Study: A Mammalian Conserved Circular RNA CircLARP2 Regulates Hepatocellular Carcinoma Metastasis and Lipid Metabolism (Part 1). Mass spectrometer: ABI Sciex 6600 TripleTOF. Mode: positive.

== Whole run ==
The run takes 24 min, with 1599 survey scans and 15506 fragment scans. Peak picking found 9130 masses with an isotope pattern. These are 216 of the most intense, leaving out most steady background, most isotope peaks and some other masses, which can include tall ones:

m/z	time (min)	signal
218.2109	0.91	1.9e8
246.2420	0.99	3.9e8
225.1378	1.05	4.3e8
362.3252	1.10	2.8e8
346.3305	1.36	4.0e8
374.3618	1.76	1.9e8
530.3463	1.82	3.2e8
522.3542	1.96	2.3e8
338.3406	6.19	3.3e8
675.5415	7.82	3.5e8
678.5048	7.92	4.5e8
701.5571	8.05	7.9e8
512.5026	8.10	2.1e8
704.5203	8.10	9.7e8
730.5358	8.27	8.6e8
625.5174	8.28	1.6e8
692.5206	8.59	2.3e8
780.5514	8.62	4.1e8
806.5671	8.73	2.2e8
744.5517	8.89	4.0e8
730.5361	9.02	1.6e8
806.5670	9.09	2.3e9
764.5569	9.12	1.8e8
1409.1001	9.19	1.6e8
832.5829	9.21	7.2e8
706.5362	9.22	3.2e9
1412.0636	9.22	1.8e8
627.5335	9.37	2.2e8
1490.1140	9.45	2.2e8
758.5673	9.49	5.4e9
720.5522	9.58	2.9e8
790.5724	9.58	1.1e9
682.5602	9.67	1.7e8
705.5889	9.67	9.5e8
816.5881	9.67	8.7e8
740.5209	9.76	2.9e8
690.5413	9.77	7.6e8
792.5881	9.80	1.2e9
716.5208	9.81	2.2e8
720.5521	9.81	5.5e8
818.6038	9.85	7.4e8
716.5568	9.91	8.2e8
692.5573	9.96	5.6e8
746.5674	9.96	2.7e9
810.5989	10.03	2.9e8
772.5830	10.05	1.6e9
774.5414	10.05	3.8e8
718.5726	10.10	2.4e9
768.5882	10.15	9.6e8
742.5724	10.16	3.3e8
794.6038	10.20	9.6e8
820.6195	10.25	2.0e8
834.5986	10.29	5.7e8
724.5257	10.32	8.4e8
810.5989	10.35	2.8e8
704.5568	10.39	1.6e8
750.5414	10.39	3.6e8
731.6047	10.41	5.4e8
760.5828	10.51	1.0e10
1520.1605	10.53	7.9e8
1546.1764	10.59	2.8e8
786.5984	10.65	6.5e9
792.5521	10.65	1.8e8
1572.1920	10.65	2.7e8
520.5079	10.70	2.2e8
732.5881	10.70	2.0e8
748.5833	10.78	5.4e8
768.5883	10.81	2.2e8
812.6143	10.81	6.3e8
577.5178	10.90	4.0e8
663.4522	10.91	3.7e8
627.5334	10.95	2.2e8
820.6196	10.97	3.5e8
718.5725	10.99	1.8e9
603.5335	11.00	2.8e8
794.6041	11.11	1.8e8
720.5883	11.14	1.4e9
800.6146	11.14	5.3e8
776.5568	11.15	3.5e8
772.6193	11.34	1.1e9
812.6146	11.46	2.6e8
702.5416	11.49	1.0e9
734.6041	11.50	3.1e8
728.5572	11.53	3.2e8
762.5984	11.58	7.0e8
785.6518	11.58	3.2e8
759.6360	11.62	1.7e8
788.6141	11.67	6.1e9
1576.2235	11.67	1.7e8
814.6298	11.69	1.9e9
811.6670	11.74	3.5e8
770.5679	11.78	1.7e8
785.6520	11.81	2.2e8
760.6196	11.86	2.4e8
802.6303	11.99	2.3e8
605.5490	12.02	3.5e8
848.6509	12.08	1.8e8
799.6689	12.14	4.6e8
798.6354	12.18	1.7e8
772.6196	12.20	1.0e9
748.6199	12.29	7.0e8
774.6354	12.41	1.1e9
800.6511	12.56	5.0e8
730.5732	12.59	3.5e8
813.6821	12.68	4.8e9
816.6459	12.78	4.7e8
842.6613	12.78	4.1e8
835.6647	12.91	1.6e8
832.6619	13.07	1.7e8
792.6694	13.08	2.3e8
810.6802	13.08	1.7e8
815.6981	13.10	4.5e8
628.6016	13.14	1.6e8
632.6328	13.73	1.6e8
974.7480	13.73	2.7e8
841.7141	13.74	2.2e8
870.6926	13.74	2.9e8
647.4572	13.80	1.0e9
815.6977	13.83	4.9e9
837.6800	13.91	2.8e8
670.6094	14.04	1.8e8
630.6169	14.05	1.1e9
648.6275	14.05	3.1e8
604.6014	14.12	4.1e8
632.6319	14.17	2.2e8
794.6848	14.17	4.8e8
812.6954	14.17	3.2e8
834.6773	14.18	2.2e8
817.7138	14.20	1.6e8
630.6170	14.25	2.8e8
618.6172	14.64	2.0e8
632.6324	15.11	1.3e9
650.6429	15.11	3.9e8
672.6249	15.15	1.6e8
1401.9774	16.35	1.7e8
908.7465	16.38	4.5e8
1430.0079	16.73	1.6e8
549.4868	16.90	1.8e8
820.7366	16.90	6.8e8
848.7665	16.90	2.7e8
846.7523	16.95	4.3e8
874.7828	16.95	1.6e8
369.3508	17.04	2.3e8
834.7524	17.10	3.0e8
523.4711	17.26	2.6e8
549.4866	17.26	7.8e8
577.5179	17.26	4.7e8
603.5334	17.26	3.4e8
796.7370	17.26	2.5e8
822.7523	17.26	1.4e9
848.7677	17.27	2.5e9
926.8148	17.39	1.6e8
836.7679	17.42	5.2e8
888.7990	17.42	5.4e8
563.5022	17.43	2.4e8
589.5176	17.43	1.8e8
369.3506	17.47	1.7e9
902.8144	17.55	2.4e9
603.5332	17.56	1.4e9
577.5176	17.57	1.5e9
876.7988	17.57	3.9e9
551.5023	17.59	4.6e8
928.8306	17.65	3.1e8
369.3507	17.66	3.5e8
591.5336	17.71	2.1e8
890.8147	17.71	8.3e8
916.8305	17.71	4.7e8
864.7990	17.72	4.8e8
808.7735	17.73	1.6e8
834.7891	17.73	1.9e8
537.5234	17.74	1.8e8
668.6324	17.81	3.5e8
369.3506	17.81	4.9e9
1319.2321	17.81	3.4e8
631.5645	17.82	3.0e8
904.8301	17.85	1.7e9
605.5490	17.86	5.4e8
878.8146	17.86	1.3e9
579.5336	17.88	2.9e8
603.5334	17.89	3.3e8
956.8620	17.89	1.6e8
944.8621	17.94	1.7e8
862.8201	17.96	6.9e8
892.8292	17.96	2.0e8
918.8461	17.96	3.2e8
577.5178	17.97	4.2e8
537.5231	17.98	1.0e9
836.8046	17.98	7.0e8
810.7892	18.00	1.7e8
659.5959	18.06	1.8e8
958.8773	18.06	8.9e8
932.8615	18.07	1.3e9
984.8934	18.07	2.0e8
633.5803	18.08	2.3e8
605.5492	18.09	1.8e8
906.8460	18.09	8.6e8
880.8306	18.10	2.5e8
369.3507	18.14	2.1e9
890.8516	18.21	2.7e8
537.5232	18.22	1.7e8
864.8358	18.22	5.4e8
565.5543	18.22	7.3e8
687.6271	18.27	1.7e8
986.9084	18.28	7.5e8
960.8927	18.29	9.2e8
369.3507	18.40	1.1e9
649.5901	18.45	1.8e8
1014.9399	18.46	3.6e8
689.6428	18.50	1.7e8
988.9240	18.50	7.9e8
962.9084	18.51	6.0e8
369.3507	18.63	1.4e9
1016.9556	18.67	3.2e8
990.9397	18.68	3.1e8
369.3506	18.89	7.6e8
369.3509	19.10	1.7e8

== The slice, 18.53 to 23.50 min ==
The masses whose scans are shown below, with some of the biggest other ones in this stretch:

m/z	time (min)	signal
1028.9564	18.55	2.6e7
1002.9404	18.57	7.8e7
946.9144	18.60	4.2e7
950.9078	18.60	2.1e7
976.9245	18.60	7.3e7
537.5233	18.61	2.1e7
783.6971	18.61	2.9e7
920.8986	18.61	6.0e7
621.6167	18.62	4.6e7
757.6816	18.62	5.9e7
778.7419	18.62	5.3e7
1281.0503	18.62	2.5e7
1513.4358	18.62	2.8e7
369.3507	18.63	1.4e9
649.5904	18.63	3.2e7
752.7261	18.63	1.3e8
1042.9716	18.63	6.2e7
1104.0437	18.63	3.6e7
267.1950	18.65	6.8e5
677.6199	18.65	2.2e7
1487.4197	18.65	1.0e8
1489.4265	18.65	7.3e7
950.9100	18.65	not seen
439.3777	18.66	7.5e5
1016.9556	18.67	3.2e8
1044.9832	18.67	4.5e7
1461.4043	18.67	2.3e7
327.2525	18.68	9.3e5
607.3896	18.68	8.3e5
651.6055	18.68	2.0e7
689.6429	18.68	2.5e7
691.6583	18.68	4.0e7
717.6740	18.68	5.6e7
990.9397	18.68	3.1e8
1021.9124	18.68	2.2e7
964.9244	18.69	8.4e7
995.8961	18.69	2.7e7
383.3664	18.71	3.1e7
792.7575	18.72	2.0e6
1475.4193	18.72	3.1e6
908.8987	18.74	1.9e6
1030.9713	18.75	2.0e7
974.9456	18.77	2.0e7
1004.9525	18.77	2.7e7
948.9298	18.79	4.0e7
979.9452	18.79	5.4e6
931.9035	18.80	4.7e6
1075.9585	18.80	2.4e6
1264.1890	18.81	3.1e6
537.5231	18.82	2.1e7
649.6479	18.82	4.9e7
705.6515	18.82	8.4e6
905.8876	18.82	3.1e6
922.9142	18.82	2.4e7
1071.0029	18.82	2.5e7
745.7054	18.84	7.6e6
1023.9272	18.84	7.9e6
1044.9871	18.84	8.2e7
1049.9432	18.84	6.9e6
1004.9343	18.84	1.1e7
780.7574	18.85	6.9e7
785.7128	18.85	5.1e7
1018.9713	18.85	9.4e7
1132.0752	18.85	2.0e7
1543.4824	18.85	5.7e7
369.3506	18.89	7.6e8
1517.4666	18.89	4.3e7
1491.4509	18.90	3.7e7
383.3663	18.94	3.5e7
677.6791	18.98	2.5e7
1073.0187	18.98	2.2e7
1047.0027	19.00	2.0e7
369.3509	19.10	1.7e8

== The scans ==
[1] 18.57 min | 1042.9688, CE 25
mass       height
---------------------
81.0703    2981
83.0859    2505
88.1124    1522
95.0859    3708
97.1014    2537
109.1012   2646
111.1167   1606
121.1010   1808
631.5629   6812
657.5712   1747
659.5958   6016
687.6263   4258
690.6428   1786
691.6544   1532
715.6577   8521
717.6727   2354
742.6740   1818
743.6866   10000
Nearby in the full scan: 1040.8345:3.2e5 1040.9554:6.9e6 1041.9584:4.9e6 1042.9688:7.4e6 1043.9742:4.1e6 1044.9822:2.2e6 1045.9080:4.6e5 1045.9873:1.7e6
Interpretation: The ion is C67H128NO6+. A better scan would help confirm this.

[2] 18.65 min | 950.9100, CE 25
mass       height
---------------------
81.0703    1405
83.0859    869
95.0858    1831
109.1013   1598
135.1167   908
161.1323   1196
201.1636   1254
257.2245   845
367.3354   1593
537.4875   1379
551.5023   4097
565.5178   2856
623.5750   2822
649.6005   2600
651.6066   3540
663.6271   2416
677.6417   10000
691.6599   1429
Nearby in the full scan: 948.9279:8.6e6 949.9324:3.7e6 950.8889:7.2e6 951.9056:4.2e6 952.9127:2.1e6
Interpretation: The ion is C60H120NO6+. Estimated probability 0.97.
Peak assignments:
- 81.0703 C6H9+
- 83.0859 C6H11+
- 95.0858 C7H11+
- 109.1013 C8H13+
- 135.1167 C10H15+
- 161.1323 C12H17+
- 201.1636 C15H21+
- 367.3354 C27H43+
- 537.4875 C34H65O4+
- 551.5023 C35H67O4+
- 565.5178 C36H69O4+
- 663.6271 C43H83O4+
- 691.6599 C45H87O4+

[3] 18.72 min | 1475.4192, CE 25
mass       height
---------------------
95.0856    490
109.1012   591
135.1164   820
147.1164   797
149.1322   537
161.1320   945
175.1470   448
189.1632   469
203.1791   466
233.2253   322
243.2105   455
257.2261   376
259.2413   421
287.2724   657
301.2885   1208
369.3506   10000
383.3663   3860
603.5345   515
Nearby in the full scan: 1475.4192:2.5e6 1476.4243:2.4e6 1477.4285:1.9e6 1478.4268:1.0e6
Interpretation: Low-mass fragments fit 149.1322 C11H17+, 135.1164 C10H15+, 109.1012 C8H13+.

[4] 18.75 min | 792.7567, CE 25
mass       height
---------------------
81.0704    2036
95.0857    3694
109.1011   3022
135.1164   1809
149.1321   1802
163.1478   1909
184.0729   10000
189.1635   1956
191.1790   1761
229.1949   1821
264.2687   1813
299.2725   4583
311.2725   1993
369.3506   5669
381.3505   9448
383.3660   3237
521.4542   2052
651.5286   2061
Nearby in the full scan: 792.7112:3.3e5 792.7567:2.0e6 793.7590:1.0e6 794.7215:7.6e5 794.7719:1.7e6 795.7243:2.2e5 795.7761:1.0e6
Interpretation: Low-mass fragments fit 163.1478 C12H19+, 149.1321 C11H17+, 109.1011 C8H13+, 95.0857 C7H11+, 81.0704 C6H9+.

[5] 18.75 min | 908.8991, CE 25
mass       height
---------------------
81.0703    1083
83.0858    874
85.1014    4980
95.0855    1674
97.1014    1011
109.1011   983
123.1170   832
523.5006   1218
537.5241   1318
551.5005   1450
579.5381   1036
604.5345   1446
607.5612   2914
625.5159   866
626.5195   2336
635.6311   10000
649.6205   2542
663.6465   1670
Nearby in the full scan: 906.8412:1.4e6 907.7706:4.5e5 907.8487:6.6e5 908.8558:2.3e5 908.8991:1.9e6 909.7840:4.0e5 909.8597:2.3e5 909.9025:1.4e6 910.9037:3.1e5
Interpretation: Best ion formula, uncertain: C58H118NO5+.

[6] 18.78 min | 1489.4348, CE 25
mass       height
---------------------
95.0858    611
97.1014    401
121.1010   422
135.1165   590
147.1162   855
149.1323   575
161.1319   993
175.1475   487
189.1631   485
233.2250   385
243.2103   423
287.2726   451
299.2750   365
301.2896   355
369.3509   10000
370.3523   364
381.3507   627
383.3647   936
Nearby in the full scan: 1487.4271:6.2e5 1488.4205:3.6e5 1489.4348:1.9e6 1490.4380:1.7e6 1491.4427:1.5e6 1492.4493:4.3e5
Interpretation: Low-mass fragments fit 149.1323 C11H17+, 135.1165 C10H15+, 95.0858 C7H11+.

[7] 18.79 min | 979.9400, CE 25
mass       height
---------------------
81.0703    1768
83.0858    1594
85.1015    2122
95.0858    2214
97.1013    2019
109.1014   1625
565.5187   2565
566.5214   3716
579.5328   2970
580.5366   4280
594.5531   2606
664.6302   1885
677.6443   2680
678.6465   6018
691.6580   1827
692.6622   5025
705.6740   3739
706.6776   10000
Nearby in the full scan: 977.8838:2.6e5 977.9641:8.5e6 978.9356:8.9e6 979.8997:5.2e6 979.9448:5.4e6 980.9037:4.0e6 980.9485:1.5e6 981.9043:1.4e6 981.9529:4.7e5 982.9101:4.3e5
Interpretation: Best ion formula, uncertain: C62H124NO6+. What was isolated is the M+1 isotope of that ion.

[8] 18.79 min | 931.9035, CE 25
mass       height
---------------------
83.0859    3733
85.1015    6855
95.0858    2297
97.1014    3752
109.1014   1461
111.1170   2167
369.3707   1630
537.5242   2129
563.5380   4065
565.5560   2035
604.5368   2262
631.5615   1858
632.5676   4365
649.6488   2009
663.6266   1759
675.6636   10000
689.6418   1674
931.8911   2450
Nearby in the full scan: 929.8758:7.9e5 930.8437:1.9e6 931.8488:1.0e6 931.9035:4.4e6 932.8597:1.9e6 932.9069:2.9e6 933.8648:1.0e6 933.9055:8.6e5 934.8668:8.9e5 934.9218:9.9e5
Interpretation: Best ion formula, uncertain: C61H119O5+. Estimated probability 0.51.
Peak assignments:
- 83.0859 C6H11+
- 85.1015 C6H13+
- 95.0858 C7H11+
- 97.1014 C7H13+
- 109.1014 C8H13+
- 111.1170 C8H15+
- 537.5242 C35H69O3+
- 565.5560 C37H73O3+
- 649.6488 C43H85O3+
- 675.6636 C45H87O3+

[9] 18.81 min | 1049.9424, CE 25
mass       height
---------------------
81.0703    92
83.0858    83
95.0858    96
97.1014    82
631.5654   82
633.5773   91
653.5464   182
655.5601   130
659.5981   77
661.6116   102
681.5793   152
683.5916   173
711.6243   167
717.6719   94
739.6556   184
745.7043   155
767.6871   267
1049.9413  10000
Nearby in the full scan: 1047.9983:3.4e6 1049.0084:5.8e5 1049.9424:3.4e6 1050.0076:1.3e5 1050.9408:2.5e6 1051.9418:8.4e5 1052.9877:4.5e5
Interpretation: Best ion formula, uncertain: C67H126NaO6+.
Peak assignments:
- 81.0703 C6H9+
- 83.0858 C6H11+
- 95.0858 C7H11+
- 97.1014 C7H13+
- 653.5464 C41H74NaO4+
- 659.5981 C43H79O4+
- 681.5793 C43H78NaO4+
- 711.6243 C45H84NaO4+
- 717.6719 C45H90NaO4+
- 739.6556 C47H88NaO4+
- 745.7043 C47H94NaO4+
- 767.6871 C49H92NaO4+
- 1049.9413 C67H126NaO6+ precursor

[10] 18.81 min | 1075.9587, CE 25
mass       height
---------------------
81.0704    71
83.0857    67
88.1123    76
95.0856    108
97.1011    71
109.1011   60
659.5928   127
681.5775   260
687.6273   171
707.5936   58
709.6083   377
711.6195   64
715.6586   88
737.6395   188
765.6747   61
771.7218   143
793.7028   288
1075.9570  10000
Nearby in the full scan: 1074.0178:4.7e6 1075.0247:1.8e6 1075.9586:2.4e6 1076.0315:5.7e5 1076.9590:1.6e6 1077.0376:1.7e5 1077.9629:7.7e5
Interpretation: The ion is C69H128NaO6+. Another ion of the same compound would help confirm this. Estimated probability 0.96.
Peak assignments:
- 81.0704 C6H9+
- 83.0857 C6H11+
- 95.0856 C7H11+
- 97.1011 C7H13+
- 109.1011 C8H13+
- 681.5775 C43H78NaO4+
- 707.5936 C45H80NaO4+
- 793.7028 C51H94NaO4+
- 1075.9570 C69H128NaO6+ precursor

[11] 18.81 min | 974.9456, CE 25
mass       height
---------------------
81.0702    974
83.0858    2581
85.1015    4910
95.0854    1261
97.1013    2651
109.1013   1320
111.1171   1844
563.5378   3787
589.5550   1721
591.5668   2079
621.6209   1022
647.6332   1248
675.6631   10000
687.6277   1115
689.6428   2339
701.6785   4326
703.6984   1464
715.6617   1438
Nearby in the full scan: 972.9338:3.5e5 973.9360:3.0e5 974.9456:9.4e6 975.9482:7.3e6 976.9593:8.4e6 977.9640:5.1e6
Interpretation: Best ion formula, uncertain: C63H124NO5+.

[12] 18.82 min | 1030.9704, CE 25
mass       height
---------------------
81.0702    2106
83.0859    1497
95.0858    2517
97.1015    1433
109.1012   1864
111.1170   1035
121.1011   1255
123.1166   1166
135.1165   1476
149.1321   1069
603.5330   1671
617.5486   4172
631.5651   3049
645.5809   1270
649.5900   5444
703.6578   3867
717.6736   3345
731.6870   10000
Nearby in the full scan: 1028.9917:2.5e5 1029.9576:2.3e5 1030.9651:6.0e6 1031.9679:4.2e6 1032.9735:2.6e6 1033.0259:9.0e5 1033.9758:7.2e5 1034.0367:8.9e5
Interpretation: The ion is C66H128NO6+.

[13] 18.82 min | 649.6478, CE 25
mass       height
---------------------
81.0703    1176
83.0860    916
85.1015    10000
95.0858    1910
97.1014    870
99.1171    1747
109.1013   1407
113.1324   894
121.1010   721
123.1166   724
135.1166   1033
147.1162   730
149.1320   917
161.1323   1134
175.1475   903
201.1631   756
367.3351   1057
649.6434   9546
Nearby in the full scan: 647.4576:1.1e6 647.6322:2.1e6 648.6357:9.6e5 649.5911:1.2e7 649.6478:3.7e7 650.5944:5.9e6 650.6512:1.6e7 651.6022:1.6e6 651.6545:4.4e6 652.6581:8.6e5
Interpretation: Formula candidates: C43H85O3+ 0.87. Top candidate: [M+H]+ of C43H84O3. If C43H85O3+: peaks explained: 201.1631 C15H21+, 175.1475 C13H19+, 161.1323 C12H17+, 149.1320 C11H17+, 147.1162 C11H15+, 135.1166 C10H15+, 123.1166 C9H15+, 121.1010 C9H13+, 113.1324 C8H17+, 109.1013 C8H13+, 99.1171 C7H15+, 97.1014 C7H13+, 95.0858 C7H11+, 85.1015 C6H13+, 83.0860 C6H11+, 81.0703 C6H9+.

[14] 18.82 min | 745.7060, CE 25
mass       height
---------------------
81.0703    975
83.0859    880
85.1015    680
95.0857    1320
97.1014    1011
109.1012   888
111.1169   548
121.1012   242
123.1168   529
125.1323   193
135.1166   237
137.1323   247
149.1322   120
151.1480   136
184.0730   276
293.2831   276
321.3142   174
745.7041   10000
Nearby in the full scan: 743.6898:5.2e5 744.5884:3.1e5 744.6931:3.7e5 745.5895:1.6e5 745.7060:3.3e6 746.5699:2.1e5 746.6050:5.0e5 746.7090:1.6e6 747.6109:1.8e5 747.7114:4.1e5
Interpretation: Appears at about the same time as scan 9, whose fragments include this mass, so it may be a piece broken off in the ion source. Without that clue: Best ion formula, uncertain: C49H93O4+. Estimated probability 0.56.
Peak assignments:
- 81.0703 C6H9+
- 83.0859 C6H11+
- 85.1015 C6H13+
- 95.0857 C7H11+
- 97.1014 C7H13+
- 109.1012 C8H13+
- 111.1169 C8H15+
- 121.1012 C9H13+
- 123.1168 C9H15+
- 125.1323 C9H17+
- 135.1166 C10H15+
- 137.1323 C10H17+
- 149.1322 C11H17+
- 151.1480 C11H19+
- 293.2831 C20H37O+
- 745.7041 C49H93O4+ precursor

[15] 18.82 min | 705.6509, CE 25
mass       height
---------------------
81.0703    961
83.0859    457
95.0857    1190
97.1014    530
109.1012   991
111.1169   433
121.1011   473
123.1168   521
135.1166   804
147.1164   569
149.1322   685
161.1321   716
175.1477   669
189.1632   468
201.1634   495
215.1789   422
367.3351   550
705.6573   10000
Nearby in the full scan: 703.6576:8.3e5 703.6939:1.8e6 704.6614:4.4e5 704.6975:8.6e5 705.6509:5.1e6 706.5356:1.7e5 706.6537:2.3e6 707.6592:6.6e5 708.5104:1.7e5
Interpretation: Formula candidates: C49H85O2+ 0.54; C44H85N2O4+ 0.13. Top candidate: [M+H]+ of C49H84O2. If C49H85O2+: fragment formulas: 367.3351 C27H43+, 215.1789 C16H23+, 201.1634 C15H21+, 189.1632 C14H21+, 175.1477 C13H19+, 161.1321 C12H17+, 149.1322 C11H17+, 147.1164 C11H15+, 135.1166 C10H15+, 123.1168 C9H15+, 121.1011 C9H13+, 111.1169 C8H15+, 109.1012 C8H13+, 97.1014 C7H13+, 95.0857 C7H11+, 83.0859 C6H11+, 81.0703 C6H9+.

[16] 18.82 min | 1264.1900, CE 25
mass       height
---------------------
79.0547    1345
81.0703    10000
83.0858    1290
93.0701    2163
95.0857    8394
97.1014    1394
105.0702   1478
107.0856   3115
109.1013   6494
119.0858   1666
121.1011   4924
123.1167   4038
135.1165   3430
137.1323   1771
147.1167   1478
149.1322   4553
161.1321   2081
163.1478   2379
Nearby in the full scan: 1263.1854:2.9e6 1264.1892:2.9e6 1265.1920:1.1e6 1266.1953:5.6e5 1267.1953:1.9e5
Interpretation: Low-mass fragments fit 163.1478 C12H19+, 161.1321 C12H17+, 149.1322 C11H17+, 147.1167 C11H15+, 137.1323 C10H17+, 135.1165 C10H15+, 123.1167 C9H15+, 121.1011 C9H13+, 119.0858 C9H11+, 109.1013 C8H13+, 107.0856 C8H11+, 105.0702 C8H9+, 97.1014 C7H13+, 95.0857 C7H11+, 93.0701 C7H9+, 83.0858 C6H11+, 81.0703 C6H9+, 79.0547 C6H7+.

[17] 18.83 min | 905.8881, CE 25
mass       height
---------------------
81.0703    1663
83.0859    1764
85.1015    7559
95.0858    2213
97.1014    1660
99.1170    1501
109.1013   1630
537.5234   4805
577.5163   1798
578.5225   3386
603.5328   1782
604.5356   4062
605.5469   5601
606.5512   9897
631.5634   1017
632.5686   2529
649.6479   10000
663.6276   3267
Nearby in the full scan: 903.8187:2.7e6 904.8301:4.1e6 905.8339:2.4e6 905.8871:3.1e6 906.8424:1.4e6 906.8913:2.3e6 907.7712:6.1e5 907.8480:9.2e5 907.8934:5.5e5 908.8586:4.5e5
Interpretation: Low-mass fragments fit 109.1013 C8H13+, 99.1170 C7H15+, 97.1014 C7H13+, 95.0858 C7H11+, 85.1015 C6H13+, 83.0859 C6H11+, 81.0703 C6H9+.

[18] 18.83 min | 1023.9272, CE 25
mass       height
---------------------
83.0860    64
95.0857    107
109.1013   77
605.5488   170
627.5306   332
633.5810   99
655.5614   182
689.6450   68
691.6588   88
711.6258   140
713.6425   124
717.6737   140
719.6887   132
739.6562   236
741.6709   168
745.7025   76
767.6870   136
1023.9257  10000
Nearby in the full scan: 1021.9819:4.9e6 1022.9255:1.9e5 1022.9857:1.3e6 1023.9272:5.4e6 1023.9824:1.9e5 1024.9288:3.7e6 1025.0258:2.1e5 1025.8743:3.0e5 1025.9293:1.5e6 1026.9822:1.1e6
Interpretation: Best ion formula, uncertain: C65H124NaO6+. Estimated probability 0.80.
Peak assignments:
- 83.0860 C6H11+
- 95.0857 C7H11+
- 109.1013 C8H13+
- 689.6450 C45H85O4+
- 711.6258 C45H84NaO4+
- 719.6887 C45H92NaO4+
- 739.6562 C47H88NaO4+
- 767.6870 C49H92NaO4+
- 1023.9257 C65H124NaO6+ precursor

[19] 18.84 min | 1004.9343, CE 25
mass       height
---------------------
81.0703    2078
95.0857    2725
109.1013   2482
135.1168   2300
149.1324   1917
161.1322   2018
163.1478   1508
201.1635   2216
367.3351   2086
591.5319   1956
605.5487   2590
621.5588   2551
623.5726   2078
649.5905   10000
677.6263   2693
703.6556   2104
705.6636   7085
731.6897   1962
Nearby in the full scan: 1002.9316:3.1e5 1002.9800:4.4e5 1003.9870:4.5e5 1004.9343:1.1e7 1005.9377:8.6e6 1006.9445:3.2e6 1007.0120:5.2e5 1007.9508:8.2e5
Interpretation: Low-mass fragments fit 163.1478 C12H19+, 161.1322 C12H17+, 149.1324 C11H17+, 135.1168 C10H15+, 109.1013 C8H13+, 95.0857 C7H11+, 81.0703 C6H9+.

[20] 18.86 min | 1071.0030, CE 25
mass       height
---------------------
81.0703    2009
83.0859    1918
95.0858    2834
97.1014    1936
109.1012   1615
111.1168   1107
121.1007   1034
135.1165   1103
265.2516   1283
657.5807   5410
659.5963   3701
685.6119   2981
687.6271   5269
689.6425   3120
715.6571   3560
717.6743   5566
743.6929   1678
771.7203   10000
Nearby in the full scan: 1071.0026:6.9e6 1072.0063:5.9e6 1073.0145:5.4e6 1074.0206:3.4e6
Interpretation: The ion is C69H132NO6+. Estimated probability 0.98.
Peak assignments:
- 81.0703 C6H9+
- 83.0859 C6H11+
- 95.0858 C7H11+
- 97.1014 C7H13+
- 109.1012 C8H13+
- 111.1168 C8H15+
- 121.1007 C9H13+
- 135.1165 C10H15+
- 657.5807 C43H77O4+
- 659.5963 C43H79O4+
- 685.6119 C45H81O4+
- 687.6271 C45H83O4+
- 689.6425 C45H85O4+
- 717.6743 C47H89O4+
- 743.6929 C49H91O4+

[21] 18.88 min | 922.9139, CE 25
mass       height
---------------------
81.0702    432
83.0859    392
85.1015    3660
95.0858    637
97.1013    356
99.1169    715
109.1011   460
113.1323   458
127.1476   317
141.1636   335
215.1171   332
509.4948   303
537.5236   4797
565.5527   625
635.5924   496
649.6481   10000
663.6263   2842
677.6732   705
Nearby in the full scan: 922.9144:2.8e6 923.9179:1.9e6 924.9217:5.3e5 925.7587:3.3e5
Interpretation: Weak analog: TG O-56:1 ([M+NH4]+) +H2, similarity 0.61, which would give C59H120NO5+. Low-mass fragments fit 99.1169 C7H15+, 95.0858 C7H11+, 85.1015 C6H13+.

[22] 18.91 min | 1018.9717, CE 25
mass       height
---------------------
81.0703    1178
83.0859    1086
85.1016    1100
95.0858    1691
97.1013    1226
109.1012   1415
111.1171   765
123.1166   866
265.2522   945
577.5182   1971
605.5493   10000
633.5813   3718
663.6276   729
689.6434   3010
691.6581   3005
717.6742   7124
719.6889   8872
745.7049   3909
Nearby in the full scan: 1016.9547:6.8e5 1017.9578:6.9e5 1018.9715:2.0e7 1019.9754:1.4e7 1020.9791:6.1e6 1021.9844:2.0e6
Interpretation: [M+NH4]+ of TG 62:1, C65H124O6 (rule-based lipid annotation).
Peak assignments:
- 81.0703 C6H9+
- 83.0859 C6H11+
- 85.1016 C6H13+
- 95.0858 C7H11+
- 97.1013 C7H13+
- 109.1012 C8H13+
- 111.1171 C8H15+
- 123.1166 C9H15+
- 265.2522 C18H33O+
- 577.5182 C37H69O4+
- 605.5493 C39H73O4+
- 633.5813 C41H77O4+
- 663.6276 C43H83O4+
- 689.6434 C45H85O4+
- 691.6581 C45H87O4+
- 717.6742 C47H89O4+
- 745.7049 C49H93O4+

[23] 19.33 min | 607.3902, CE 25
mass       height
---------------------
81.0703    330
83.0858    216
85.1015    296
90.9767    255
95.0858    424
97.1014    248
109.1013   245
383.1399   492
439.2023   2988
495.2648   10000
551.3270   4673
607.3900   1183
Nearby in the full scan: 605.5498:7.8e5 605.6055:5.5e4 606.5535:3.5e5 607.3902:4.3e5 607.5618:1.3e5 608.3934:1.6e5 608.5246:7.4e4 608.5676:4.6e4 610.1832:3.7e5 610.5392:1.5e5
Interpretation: Likely formula C38H55O4P ([M+H]+, ion C38H56O4P+). Estimated probability 0.87. Likely class: Organic phosphoric acids and derivatives.
Structure candidates for C38H55O4P [M+H]+, most likely first:
- CC(C)(C)c1ccc(OP(=O)(Oc2ccc(C(C)(C)C)cc2C(C)(C)C)Oc2ccc(C(C)(C)C)cc2C(C)(C)C)cc1 (in silico), p=0.16
- (2-tert-butylphenyl) bis(2,4-ditert-butylphenyl) phosphate, CC(C)(C)c1ccc(OP(=O)(Oc2ccccc2C(C)(C)C)Oc2ccc(C(C)(C)C)cc2C(C)(C)C)c(C(C)(C)C)c1, p=0.04
- none of these, p=0.80
Peak assignments:
- 95.0858 C7H11+
- 383.1399 C22H24O4P+
- 439.2023 C26H32O4P+
- 495.2648 C30H40O4P+
- 607.3900 C38H56O4P+ precursor

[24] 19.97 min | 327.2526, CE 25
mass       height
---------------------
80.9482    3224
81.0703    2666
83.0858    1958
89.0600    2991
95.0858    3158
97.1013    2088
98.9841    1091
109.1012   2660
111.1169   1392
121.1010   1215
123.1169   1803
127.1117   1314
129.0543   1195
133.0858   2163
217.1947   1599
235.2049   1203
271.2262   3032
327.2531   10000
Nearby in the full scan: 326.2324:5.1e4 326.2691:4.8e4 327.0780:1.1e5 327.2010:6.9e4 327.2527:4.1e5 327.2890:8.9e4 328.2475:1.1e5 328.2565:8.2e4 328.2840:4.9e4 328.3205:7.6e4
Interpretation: The ion is C19H35O4+. Estimated probability 0.97.
Peak assignments:
- 81.0703 C6H9+
- 83.0858 C6H11+
- 95.0858 C7H11+
- 97.1013 C7H13+
- 109.1012 C8H13+
- 111.1169 C8H15+
- 121.1010 C9H13+
- 123.1169 C9H15+
- 127.1117 C8H15O+
- 129.0543 C6H9O3+
- 217.1947 C16H25+
- 235.2049 C16H27O+ (C3H8O3 lost)
- 271.2262 C16H31O3+ (C3H4O lost)
- 327.2531 C19H35O4+ precursor

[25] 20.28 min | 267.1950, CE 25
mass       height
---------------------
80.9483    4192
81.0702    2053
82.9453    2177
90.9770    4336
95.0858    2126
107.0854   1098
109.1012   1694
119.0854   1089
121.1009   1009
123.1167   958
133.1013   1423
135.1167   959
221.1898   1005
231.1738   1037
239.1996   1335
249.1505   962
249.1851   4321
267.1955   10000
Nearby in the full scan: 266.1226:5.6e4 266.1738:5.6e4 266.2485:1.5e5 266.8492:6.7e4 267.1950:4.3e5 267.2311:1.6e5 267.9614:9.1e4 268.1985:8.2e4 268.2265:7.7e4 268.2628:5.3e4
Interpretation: The ion is C16H27O3+. Estimated probability 0.95.
Peak assignments:
- 81.0702 C6H9+
- 95.0858 C7H11+
- 107.0854 C8H11+
- 109.1012 C8H13+
- 119.0854 C9H11+
- 121.1009 C9H13+
- 123.1167 C9H15+
- 133.1013 C10H13+
- 135.1167 C10H15+
- 221.1898 C15H25O+ (CH2O2 lost)
- 231.1738 C16H23O+ (2 H2O lost)
- 249.1851 C16H25O2+ (H2O lost)
- 267.1955 C16H27O3+ precursor

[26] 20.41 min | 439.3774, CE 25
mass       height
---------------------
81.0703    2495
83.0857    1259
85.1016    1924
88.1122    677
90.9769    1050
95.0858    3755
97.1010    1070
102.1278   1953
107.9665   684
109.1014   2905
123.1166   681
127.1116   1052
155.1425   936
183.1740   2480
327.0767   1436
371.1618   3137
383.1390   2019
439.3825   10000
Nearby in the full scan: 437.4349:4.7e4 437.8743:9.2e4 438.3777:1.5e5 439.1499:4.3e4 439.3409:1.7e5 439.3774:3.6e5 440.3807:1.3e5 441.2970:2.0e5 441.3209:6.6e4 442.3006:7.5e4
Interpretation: Low-mass fragments fit 127.1116 C8H15O+, 123.1166 C9H15+, 109.1014 C8H13+, 102.1278 C6H16N+, 97.1010 C7H13+, 95.0858 C7H11+, 88.1122 C5H14N+, 85.1016 C6H13+, 83.0857 C6H11+, 81.0703 C6H9+.

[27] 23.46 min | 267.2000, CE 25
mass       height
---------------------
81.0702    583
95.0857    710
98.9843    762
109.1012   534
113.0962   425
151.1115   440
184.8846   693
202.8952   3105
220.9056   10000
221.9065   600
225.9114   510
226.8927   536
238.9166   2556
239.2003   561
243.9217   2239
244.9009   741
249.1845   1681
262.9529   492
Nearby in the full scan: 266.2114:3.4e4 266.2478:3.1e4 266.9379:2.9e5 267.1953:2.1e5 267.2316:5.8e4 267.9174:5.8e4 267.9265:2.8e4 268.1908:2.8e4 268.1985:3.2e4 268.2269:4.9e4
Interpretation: Unknown.

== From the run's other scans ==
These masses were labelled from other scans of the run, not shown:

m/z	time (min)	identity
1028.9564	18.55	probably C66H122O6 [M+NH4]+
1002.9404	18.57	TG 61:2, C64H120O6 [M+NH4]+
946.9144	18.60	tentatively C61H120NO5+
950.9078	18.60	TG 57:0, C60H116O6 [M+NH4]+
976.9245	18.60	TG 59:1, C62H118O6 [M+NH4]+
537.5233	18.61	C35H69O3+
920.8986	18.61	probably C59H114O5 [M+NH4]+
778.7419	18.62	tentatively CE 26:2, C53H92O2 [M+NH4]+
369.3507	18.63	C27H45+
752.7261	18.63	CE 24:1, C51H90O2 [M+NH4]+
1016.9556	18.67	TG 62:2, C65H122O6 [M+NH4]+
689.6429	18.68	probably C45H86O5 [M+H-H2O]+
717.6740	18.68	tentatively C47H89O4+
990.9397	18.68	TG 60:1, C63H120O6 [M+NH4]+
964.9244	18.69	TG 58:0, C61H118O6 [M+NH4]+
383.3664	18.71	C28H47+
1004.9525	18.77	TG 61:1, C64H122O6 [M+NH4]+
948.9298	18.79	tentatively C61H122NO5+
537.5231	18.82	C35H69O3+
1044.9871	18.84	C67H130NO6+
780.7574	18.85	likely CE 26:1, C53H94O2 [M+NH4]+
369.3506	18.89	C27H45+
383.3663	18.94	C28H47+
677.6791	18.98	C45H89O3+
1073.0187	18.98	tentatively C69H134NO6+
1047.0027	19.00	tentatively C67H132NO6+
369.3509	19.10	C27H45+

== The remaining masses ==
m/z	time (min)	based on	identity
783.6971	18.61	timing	probably [M+Na]+ of the molecule that gives 778.7419 (tentatively CE 26:2)
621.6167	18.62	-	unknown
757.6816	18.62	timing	probably [M+Na]+ of the molecule that gives 752.7261 (CE 24:1)
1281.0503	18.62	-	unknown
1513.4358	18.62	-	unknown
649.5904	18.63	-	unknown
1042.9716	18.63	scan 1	probably C67H128NO6+
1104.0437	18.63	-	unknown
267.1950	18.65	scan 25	C16H27O3+
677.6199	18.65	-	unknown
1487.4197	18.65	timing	probably [2M+NH4]+ of the molecule that gives 752.7261 (CE 24:1)
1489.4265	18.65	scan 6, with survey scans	probably an isotope peak of 1487.4197
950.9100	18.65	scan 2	C60H120NO6+ (not in the survey scan, so doubtful)
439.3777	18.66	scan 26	unknown
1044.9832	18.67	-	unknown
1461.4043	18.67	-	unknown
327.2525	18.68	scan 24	C19H35O4+
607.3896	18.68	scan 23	probably C38H55O4P [M+H]+
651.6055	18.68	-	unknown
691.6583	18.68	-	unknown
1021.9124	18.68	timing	probably [M+Na]+ of the molecule that gives 1016.9556 (TG 62:2)
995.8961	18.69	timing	probably [M+Na]+ of the molecule that gives 990.9397 (TG 60:1)
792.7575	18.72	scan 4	unknown
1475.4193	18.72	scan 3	unknown
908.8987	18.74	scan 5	tentatively C58H118NO5+
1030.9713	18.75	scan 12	probably C66H128NO6+
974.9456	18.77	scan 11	tentatively C63H124NO5+
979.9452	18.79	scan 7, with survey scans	probably an isotope peak of 978.9375
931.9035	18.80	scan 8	tentatively C61H119O5+
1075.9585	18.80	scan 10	probably C69H128NaO6+
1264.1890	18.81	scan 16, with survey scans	probably an isotope peak of 1263.1847
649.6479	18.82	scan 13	unknown
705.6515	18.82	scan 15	unknown
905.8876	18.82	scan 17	unknown
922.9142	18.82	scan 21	unknown
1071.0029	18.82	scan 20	C69H132NO6+
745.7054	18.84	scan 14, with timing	C49H93O4+, probably an in-source fragment of the molecule that gives 1018.9713 (TG 62:1)
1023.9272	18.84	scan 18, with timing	probably [M+Na]+ of the molecule that gives 1018.9713 (TG 62:1)
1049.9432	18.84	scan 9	tentatively C67H126NaO6+
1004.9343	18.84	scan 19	unknown
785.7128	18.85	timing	probably [M+Na]+ of the molecule that gives 780.7574 (likely CE 26:1)
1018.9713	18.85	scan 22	TG 62:1, C65H124O6 [M+NH4]+
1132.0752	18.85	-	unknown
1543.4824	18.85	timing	probably [2M+NH4]+ of the molecule that gives 780.7574 (likely CE 26:1)
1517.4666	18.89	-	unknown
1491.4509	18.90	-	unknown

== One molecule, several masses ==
- At 18.62 min, 2 masses probably come from one molecule, tentatively CE 26:2 (C53H92O2): 778.7419 [M+NH4]+ and 783.6971 [M+Na]+.
- At 18.63 min, 3 masses probably come from one molecule, CE 24:1 (C51H90O2): 752.7261 [M+NH4]+, 757.6816 [M+Na]+ and 1487.4197 [2M+NH4]+.
- At 18.67 min, 2 masses probably come from one molecule, TG 62:2 (C65H122O6): 1016.9556 [M+NH4]+ and 1021.9124 [M+Na]+.
- At 18.68 min, 2 masses probably come from one molecule, TG 60:1 (C63H120O6): 990.9397 [M+NH4]+ and 995.8961 [M+Na]+.
- At 18.85 min, 3 masses probably come from one molecule, TG 62:1 (C65H124O6): 1018.9713 [M+NH4]+, 1023.9272 [M+Na]+ and 745.7054 fragment.
- At 18.85 min, 3 masses probably come from one molecule, likely CE 26:1 (C53H94O2): 780.7574 [M+NH4]+, 785.7128 [M+Na]+ and 1543.4824 [2M+NH4]+.